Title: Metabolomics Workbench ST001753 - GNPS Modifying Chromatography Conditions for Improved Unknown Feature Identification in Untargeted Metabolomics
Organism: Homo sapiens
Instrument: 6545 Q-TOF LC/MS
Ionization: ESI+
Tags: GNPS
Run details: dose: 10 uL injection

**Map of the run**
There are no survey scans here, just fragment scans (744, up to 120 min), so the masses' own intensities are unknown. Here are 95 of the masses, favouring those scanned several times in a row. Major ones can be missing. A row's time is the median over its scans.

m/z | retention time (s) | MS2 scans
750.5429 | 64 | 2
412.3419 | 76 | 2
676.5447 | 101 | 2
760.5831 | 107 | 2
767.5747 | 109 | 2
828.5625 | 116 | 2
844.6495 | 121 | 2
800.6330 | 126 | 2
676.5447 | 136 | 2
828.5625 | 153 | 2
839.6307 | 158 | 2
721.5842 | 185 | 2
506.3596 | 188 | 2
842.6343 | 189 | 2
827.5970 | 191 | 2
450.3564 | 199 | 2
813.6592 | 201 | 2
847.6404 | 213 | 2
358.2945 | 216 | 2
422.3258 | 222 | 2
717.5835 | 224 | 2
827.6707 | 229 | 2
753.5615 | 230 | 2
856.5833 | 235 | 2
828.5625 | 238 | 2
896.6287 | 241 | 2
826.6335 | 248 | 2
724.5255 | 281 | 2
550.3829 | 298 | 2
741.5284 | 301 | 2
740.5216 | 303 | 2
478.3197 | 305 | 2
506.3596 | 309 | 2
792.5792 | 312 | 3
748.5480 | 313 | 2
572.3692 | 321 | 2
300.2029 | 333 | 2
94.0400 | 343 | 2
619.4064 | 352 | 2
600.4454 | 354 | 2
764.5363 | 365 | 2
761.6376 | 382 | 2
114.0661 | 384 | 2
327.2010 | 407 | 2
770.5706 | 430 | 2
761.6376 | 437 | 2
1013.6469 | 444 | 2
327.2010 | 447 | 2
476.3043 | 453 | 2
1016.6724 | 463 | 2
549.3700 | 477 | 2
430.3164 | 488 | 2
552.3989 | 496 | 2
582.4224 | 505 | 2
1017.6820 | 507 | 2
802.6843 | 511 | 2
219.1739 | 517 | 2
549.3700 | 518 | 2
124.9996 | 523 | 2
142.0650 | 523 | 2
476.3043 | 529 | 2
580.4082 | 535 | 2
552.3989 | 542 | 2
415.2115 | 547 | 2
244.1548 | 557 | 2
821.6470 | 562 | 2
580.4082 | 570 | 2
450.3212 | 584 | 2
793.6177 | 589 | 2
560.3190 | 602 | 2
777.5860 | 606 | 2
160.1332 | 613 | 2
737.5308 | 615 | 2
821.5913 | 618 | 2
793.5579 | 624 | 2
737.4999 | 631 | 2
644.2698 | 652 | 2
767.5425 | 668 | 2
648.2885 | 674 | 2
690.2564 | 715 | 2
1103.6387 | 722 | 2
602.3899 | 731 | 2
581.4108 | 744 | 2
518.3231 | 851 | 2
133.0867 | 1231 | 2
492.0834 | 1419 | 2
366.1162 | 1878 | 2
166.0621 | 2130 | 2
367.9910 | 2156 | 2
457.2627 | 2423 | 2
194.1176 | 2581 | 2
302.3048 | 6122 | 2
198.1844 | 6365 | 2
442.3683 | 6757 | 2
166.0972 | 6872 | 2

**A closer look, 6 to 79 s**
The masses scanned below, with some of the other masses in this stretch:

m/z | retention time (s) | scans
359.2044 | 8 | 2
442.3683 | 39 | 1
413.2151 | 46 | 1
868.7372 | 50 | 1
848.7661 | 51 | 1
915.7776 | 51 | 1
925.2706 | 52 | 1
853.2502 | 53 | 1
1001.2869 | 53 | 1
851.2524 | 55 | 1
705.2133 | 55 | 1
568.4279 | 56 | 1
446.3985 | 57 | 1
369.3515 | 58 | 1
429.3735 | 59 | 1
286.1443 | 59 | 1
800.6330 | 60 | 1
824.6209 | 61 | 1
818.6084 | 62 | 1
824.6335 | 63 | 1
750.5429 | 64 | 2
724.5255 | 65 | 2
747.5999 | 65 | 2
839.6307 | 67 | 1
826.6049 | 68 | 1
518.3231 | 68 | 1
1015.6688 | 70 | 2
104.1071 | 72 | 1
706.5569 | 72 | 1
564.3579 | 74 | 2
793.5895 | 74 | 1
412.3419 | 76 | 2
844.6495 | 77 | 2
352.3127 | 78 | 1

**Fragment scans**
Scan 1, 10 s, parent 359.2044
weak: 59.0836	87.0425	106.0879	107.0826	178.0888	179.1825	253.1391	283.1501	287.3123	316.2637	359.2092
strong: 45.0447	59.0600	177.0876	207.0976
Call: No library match. Formula candidates: C14H27N6O5+, score 0.10. By mass alone: 59.0600 C2H7N2+.

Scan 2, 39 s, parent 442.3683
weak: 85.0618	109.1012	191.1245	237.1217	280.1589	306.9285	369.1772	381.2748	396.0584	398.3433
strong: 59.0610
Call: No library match. Formula: undetermined. By mass alone: 109.1012 C8H13+, 59.0610 C2H7N2+.

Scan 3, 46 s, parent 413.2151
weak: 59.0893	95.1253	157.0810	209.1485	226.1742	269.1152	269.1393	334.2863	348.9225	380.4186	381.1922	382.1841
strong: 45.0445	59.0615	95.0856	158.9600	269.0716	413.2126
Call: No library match. Formula: undetermined. By mass alone: 95.0856 C7H11+, 59.0615 C2H7N2+.

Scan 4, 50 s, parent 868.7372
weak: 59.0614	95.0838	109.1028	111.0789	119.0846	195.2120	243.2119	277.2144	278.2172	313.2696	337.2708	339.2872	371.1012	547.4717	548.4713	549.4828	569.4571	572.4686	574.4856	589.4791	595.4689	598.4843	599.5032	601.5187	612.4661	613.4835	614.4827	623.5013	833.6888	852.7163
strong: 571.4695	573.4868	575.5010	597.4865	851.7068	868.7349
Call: Level 3: TG 52:6 | C55H94O6 | [M+NH4]+.
Assigned peaks:
  119.0846 C9H11+
  195.2120 C14H27+
  243.2119 C18H27+
  277.2144 C18H29O2+
  337.2708 C21H37O3+
  339.2872 C21H39O3+
  547.4717 C35H63O4+
  549.4828 C35H65O4+
  569.4571 C37H61O4+
  571.4695 C37H63O4+
  572.4686 C36H62NO4+
  573.4868 C37H65O4+
  574.4856 C36H64NO4+
  575.5010 C37H67O4+
  589.4791 C37H65O5+
  595.4689 C39H63O4+
  597.4865 C39H65O4+
  598.4843 C38H64NO4+
  599.5032 C39H67O4+
  601.5187 C39H69O4+
  612.4661 C38H62NO5+
  613.4835 C39H65O5+
  623.5013 C41H67O4+
  851.7068 C55H95O6+
  852.7163 C55H96O6+•
  868.7349 C55H98NO6+ precursor

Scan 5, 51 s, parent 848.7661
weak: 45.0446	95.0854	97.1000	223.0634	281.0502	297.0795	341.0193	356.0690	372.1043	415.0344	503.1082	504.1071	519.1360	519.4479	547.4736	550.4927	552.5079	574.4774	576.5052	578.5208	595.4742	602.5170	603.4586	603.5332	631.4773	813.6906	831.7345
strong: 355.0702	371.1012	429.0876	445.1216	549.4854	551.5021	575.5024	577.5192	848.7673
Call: triacylglycerol; TG 50:2; C53H98O6; [M+NH4]+.
Assigned peaks:
  95.0854 C7H11+
  97.1000 C7H13+
  549.4854 C35H65O4+
  551.5021 C35H67O4+
  575.5024 C37H67O4+
  577.5192 C37H69O4+
  603.5332 C39H71O4+
  848.7673 C53H102NO6+ precursor

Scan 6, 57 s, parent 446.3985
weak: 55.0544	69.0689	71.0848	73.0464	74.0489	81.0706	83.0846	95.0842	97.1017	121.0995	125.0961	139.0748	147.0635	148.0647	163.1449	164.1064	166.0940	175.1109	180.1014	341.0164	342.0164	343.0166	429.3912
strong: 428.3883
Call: Ion formula probably C29H52NO2+. Estimated probability 0.73.
Assigned peaks:
  164.1064 C10H14NO+
  428.3883 C29H50NO+
Ranked candidates for C29H51NO2 [M+H]+:
  Cc1c(C)c2c(c(C)c1NO)CCC(C)(CCCC(C)CCCC(C)CCCC(C)C)O2, p=0.10
  Cc1c(N)c(C)c2c(c1CO)OC(C)(CCCC(C)CCCC(C)CCCC(C)C)CC2 (in silico), p=0.04
  something else, p=0.86

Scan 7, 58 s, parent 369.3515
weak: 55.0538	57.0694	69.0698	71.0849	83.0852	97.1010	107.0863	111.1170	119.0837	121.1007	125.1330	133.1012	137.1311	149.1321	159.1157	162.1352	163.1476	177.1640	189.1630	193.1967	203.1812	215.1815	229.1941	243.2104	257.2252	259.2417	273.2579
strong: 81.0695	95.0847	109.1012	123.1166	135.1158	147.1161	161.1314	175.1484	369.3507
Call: Ion formula C27H45+; adduct and structure open. Estimated probability 1.00. Likely class: Steroids and steroid derivatives.
Assigned peaks:
  55.0538 C4H7+
  57.0694 C4H9+
  69.0698 C5H9+
  71.0849 C5H11+
  81.0695 C6H9+
  83.0852 C6H11+
  95.0847 C7H11+
  97.1010 C7H13+
  107.0863 C8H11+
  109.1012 C8H13+
  111.1170 C8H15+
  121.1007 C9H13+
  123.1166 C9H15+
  125.1330 C9H17+
  133.1012 C10H13+
  135.1158 C10H15+
  137.1311 C10H17+
  147.1161 C11H15+
  149.1321 C11H17+
  159.1157 C12H15+
  161.1314 C12H17+
  163.1476 C12H19+
  175.1484 C13H19+
  177.1640 C13H21+
  189.1630 C14H21+
  229.1941 C17H25+
  243.2104 C18H27+
  257.2252 C19H29+
  259.2417 C19H31+
  273.2579 C20H33+
  369.3507 C27H45+ precursor

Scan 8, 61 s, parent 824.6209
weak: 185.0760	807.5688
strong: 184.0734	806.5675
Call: Ion C47H87NO8P+, likely [M+H]+ of C47H86NO8P; structure open. Estimated probability 0.81. Likely class: Glycerophospholipids.

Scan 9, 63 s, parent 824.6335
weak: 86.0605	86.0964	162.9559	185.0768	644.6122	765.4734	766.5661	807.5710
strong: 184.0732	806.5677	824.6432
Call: Ion formula probably C47H88N2O7P+. The selected precursor is its M+1 isotope peak. Estimated probability 0.65.

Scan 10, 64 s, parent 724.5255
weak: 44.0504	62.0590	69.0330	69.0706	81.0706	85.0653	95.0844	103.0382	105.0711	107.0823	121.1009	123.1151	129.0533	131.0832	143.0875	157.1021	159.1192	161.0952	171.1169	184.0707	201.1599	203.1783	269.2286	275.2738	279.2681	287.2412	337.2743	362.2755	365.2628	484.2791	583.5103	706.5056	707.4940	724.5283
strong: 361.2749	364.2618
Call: Ion C41H75NO7P+, likely [M+H]+ of C41H74NO7P; structure open. Estimated probability 0.96. Likely class: Glycerophospholipids.
Assigned peaks:
  44.0504 C2H6N+
  85.0653 C5H9O+
  121.1009 C9H13+
  203.1783 C15H23+
  279.2681 C19H35O+
  361.2749 C23H37O3+
  484.2791 C25H43NO6P+
  583.5103 C39H67O3+
  724.5283 C41H75NO7P+ precursor

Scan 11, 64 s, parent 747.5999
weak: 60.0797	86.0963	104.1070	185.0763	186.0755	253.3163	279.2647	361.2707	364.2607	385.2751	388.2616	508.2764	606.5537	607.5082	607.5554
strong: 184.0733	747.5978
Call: Ion formula probably C41H84N2O7P+. This ion alone may not settle the call. Estimated probability 0.76.
Assigned peaks:
  606.5537 C35H77NO4P+
  747.5978 C41H84N2O7P+ precursor

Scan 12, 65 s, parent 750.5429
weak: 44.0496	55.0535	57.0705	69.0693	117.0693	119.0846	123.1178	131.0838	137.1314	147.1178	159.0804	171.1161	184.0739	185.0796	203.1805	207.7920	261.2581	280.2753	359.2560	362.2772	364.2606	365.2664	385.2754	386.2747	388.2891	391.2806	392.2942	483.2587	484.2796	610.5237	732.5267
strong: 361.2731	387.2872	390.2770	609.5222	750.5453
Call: Ion formula C43H77NO7P+; adduct and structure open. Estimated probability 0.99. Likely class: Glycerophospholipids.
Assigned peaks:
  44.0496 C2H6N+
  119.0846 C9H11+
  137.1314 C10H17+
  359.2560 C23H35O3+
  361.2731 C23H37O3+
  387.2872 C25H39O3+
  484.2796 C25H43NO6P+
  609.5222 C41H69O3+
  750.5453 C43H77NO7P+ precursor

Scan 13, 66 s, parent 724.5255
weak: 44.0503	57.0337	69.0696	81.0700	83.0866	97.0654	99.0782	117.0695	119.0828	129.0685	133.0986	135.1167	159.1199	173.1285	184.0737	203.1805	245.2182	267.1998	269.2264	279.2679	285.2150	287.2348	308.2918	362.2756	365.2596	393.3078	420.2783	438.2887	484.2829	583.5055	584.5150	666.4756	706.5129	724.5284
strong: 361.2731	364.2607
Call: Ion C41H75NO7P+, likely [M+H]+ of C41H74NO7P; structure open. Estimated probability 0.95. Likely class: Glycerophospholipids.
Assigned peaks:
  44.0503 C2H6N+
  83.0866 C6H11+
  203.1805 C15H23+
  269.2264 C20H29+
  279.2679 C19H35O+
  361.2731 C23H37O3+
  583.5055 C39H67O3+
  584.5150 C35H71NO3P+
  724.5284 C41H75NO7P+ precursor

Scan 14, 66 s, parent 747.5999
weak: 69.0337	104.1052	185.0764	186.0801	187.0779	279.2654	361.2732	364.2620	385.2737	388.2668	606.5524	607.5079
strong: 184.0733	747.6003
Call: Ion formula probably C41H84N2O7P+. This ion alone may not settle the call. Estimated probability 0.62.

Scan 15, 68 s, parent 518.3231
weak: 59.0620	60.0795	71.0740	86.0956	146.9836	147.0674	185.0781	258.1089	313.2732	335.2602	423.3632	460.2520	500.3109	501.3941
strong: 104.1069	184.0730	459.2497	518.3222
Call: Ion C26H49NO7P+, likely [M+H]+ of C26H48NO7P; structure open. Estimated probability 0.87. Likely class: Glycerophospholipids.
Assigned peaks:
  86.0956 C5H12N+
  104.1069 C5H14NO+
  146.9836 C4H4O4P+
  459.2497 C23H40O7P+
  518.3222 C26H49NO7P+ precursor

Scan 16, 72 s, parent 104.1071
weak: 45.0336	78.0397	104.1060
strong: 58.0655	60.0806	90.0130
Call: Ion formula C5H14NO+; adduct and structure open. Estimated probability 1.00. Likely class: Organonitrogen compounds. Possibly formed in the source.
Assigned peaks:
  45.0336 C2H5O+
  58.0655 C3H8N+
  60.0806 C3H10N+
  104.1060 C5H14NO+ precursor

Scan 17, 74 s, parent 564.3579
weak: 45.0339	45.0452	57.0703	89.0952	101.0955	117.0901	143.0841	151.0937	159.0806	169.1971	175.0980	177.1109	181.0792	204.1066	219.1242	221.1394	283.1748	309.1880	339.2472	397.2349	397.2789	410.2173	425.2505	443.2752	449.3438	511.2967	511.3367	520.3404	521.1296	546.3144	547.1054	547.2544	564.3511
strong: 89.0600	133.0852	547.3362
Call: [M+NH4]+ of C24H50O13, probably dodecaethylene glycol, OCCOCCOCCOCCOCCOCCOCCOCCOCCOCCOCCOCCO. Estimated probability 0.76. Likely class: Organooxygen compounds.
Assigned peaks:
  45.0339 C2H5O+
  57.0703 C4H9+
  89.0600 C4H9O2+ from *CCOCCO
  101.0955 C6H13O+
  117.0901 C6H13O2+
  133.0852 C6H13O3+ from *CCOCCOCCO
  159.0806 C11H11O+
  175.0980 C11H13NO+•
  177.1109 C8H17O4+ from *CCOCCOCCOCCO
  221.1394 C10H21O5+ from *CCOCCOCCOCCOCCO
  283.1748 C12H27O7+ from *OCCOCCOCCOCCOCCOCCO
  309.1880 C14H29O7+ from *CCOCCOCCOCCOCCOCCOCCO
Ranked candidates for C24H50O13 [M+NH4]+:
  dodecaethylene glycol, OCCOCCOCCOCCOCCOCCOCCOCCOCCOCCOCCOCCO, p=0.76
  something else, p=0.24

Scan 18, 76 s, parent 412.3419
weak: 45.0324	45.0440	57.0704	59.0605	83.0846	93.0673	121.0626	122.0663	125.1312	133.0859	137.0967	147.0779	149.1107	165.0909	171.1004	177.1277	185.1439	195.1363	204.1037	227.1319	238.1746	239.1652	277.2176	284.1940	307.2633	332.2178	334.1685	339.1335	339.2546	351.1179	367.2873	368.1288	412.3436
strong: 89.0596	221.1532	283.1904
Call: Ion C24H46NO4+, likely [M+NH4]+ of C24H42O4; structure open. Estimated probability 0.90.
Assigned peaks:
  45.0324 C2H5O+
  57.0704 C4H9+
  83.0846 C6H11+
  125.1312 C9H17+
  137.0967 C9H13O+
  165.0909 C10H13O2+
  171.1004 C9H15O3+
  177.1277 C12H17O+
  195.1363 C12H19O2+
  221.1532 C14H21O2+
  239.1652 C14H23O3+
  283.1904 C16H27O4+
  307.2633 C20H35O2+
  339.2546 C20H35O4+
  412.3436 C24H46NO4+ precursor

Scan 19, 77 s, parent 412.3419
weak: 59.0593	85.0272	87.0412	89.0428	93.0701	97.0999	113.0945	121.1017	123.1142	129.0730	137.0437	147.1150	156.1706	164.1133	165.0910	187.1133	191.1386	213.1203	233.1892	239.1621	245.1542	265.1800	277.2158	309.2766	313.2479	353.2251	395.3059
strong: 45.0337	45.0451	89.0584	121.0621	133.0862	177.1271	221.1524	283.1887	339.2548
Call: Ion formula probably C24H46NO4+. Estimated probability 0.59.
Assigned peaks:
  45.0337 C2H5O+
  85.0272 C4H5O2+
  93.0701 C7H9+
  97.0999 C7H13+
  121.1017 C9H13+
  165.0910 C10H13O2+
  177.1271 C12H17O+
  221.1524 C14H21O2+
  239.1621 C14H23O3+
  283.1887 C16H27O4+
  309.2766 C20H37O2+
  339.2548 C20H35O4+

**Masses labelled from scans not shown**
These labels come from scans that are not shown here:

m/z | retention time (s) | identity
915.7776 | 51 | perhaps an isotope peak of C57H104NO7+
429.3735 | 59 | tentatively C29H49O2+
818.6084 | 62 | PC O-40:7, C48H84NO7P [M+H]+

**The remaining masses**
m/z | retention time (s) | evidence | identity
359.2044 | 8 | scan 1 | unlabelled
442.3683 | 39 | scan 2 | unlabelled
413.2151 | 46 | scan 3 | unlabelled
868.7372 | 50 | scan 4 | TG 52:6, C55H94O6 [M+NH4]+
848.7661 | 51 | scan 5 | TG 50:2, C53H98O6 [M+NH4]+
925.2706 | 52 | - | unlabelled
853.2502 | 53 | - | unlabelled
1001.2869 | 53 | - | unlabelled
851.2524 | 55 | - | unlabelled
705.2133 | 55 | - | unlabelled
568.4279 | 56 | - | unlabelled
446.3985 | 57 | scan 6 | tentatively C29H52NO2+
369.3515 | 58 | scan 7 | C27H45+
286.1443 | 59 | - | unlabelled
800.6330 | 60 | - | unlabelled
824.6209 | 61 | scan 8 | probably C47H86NO8P [M+H]+
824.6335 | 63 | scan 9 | perhaps an isotope peak of C47H88N2O7P+
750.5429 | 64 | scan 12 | C43H77NO7P+
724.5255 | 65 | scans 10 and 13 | probably C41H74NO7P [M+H]+
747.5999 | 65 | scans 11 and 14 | tentatively C41H84N2O7P+
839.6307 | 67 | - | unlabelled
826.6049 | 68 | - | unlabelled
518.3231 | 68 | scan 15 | probably C26H48NO7P [M+H]+
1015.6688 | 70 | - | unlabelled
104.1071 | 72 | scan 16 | C5H14NO+
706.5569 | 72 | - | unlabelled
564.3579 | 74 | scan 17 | likely dodecaethylene glycol, C24H50O13 [M+NH4]+, usually a lab contaminant
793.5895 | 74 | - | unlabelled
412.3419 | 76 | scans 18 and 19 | probably C24H42O4 [M+NH4]+
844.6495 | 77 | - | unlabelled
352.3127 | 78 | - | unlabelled